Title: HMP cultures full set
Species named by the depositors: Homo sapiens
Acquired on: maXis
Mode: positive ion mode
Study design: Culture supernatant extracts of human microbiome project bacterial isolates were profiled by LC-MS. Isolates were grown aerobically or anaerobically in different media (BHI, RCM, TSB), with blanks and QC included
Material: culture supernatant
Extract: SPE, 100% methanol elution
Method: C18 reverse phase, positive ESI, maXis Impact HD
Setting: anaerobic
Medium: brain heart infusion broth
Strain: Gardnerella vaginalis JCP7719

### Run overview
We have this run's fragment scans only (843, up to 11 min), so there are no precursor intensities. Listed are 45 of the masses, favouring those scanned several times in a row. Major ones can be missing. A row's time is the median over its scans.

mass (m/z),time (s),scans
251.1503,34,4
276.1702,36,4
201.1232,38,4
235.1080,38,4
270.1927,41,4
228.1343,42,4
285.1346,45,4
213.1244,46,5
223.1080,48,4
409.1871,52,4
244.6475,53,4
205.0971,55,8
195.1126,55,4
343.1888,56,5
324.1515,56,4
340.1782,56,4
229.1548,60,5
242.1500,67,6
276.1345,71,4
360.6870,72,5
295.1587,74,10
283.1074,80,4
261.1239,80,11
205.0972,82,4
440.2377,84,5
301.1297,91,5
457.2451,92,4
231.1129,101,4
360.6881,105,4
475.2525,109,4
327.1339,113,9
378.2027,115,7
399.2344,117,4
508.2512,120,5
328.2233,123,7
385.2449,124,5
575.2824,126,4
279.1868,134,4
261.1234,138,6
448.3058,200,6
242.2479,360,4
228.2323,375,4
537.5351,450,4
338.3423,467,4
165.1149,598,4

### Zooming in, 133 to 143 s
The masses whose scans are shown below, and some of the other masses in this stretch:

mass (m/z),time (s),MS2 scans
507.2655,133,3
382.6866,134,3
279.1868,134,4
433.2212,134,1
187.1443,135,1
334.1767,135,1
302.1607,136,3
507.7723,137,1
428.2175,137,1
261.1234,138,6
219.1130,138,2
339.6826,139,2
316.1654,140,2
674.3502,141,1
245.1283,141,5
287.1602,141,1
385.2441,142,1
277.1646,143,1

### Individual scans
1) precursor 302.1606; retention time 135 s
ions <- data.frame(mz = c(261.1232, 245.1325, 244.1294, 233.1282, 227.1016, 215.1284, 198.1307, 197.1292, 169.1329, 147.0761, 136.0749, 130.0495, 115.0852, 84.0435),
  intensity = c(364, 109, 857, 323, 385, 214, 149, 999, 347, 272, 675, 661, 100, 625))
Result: Fragments with one fitting formula: 130.0495 C5H8NO3+, 115.0852 C5H11N2O+. Tentative formulas, best first: C15H20N5O2+ 0.17.

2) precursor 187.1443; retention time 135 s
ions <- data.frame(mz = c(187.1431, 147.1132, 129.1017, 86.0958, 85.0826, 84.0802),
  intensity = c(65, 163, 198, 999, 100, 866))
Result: Ion C9H19N2O2+, likely [M+H]+ of C9H18N2O2; structure open.
Peak formulas, by exact mass:
- m/z 84.0802 C5H10N+
- m/z 86.0958 C5H12N+
- m/z 129.1017 C6H13N2O+ loss of C3H6O
- m/z 147.1132 C6H15N2O2+ loss of C3H4
- m/z 187.1431 C9H19N2O2+ (precursor)

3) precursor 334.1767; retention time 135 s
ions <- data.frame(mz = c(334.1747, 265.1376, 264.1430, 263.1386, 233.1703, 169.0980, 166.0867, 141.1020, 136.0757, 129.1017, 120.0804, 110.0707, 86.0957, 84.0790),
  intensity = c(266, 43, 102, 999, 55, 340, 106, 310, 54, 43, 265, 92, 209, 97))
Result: Likely Ala-Pro-Phe, CC(N)C(=O)N1CCCC1C(=O)NC(Cc1ccccc1)C(=O)O or a close isomer (C17H23N3O4, [M+H]+).
Peak formulas, by exact mass:
- m/z 86.0957 C5H12N+
- m/z 110.0707 C5H8N3+
- m/z 129.1017 C6H13N2O+
- m/z 136.0757 C8H10NO+
- m/z 141.1020 C7H13N2O+
- m/z 166.0867 C9H12NO2+
- m/z 169.0980 C8H13N2O2+
- m/z 263.1386 C14H19N2O3+ loss of C3H5NO
- m/z 334.1747 C17H24N3O4+ (precursor)

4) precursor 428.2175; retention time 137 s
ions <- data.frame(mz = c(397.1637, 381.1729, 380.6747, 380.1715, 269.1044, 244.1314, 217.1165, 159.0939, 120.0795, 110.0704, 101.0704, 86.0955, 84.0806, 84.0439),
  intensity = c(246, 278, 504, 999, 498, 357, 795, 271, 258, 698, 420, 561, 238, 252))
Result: Fragments with one fitting formula: 101.0704 C4H9N2O+, 86.0955 C5H12N+, 84.0806 C5H10N+, 84.0439 C4H6NO+. Possible markers: 86.0955 (leucine or isoleucine immonium), 84.0806 (lysine or pipecolate immonium), 84.0439 (glutamate or glutamine fragment).

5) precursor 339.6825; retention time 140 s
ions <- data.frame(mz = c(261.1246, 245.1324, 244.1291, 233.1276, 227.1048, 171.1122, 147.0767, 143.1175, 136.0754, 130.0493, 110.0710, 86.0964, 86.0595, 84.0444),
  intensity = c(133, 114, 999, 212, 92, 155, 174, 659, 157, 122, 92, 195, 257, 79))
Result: Fragments with one fitting formula: 130.0493 C5H8NO3+, 86.0964 C5H12N+, 86.0595 C4H8NO+, 84.0444 C4H6NO+. Possible markers: 86.0964 (leucine or isoleucine immonium).

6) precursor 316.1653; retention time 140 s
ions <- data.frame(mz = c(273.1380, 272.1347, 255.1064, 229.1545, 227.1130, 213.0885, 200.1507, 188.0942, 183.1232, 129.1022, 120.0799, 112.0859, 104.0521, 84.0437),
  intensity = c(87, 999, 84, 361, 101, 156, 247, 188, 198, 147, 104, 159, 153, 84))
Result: Fragments with one fitting formula: 84.0437 C4H6NO+.

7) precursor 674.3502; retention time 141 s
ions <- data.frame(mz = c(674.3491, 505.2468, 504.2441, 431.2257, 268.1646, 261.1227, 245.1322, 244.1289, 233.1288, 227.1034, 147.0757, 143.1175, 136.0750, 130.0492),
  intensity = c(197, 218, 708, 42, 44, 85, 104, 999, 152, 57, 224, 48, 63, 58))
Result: Tentatively CC(N)C(=O)NC(C(=O)N1CCCC1C(=O)NC(Cc1ccc(O)cc1)C(=O)N1CCCC1C(=O)NC(CCC(N)=O)C(=O)O)C(C)C or a related isomer (C32H47N7O9, [M+H]+).
Peak formulas, by exact mass:
- m/z 130.0492 C5H8NO3+
- m/z 136.0750 C8H10NO+
- m/z 143.1175 C7H15N2O+
- m/z 147.0757 C5H11N2O3+
- m/z 233.1288 C13H17N2O2+
- m/z 261.1227 C14H17N2O3+
- m/z 268.1646 C13H22N3O3+
- m/z 674.3491 C32H48N7O9+ (precursor)

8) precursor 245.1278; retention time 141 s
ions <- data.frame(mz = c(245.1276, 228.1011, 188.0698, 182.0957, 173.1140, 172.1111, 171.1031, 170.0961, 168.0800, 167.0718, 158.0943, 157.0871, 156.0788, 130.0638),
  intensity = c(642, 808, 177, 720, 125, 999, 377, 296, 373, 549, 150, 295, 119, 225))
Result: Tentatively CC1(C)NC(C(=O)O)Cc2c1[nH]c1ccccc21 or a related isomer (C14H16N2O2, [M+H]+).
Ranked candidates for C14H16N2O2 [M+H]+:
- CC1(C)NC(C(=O)O)Cc2c1[nH]c1ccccc21: 0.36
- CCC1NC(C(=O)O)Cc2c1[nH]c1ccccc21: 0.18
- other: 0.46
Peak formulas, by exact mass:
- m/z 130.0638 C9H8N+
- m/z 157.0871 C11H11N+•
- m/z 167.0718 C12H9N+•
- m/z 168.0800 C12H10N+ loss of C2H7NO2
- m/z 170.0961 C12H12N+ loss of C2H5NO2
- m/z 171.1031 C12H13N+•
- m/z 172.1111 C12H14N+ loss of C2H3NO2
- m/z 182.0957 C13H12N+ loss of CH5NO2
- m/z 188.0698 C11H10NO2+ loss of C3H7N
- m/z 228.1011 C14H14NO2+ loss of NH3
- m/z 245.1276 C14H17N2O2+ (precursor)

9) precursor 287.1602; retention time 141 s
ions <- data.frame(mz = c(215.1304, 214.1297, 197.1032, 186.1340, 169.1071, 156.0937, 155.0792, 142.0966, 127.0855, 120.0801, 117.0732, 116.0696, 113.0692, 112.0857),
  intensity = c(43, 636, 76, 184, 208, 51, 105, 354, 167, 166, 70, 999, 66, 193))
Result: Fragments with one fitting formula: 116.0696 C5H10NO2+.

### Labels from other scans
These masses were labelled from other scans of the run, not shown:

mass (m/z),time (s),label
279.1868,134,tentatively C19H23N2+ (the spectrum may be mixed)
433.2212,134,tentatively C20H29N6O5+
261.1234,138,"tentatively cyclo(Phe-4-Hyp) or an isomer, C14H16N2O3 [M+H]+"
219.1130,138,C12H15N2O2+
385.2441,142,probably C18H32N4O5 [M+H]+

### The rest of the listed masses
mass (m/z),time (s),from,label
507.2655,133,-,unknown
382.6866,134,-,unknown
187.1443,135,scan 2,probably C9H18N2O2 [M+H]+
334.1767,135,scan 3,"likely Ala-Pro-Phe or an isomer, C17H23N3O4 [M+H]+"
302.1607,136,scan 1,unknown
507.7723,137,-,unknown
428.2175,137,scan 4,unknown
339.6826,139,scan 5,unknown
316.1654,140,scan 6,unknown
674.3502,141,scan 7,"tentatively CC(N)C(=O)NC(C(=O)N1CCCC1C(=O)NC(Cc1ccc(O)cc1)C(=O)N1CCCC1C(=O)NC(CCC(N)=O)C(=O)O)C(C)C or an isomer, C32H47N7O9 [M+H]+"
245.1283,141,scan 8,"tentatively CC1(C)NC(C(=O)O)Cc2c1[nH]c1ccccc21 or an isomer, C14H16N2O2 [M+H]+"
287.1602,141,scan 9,unknown
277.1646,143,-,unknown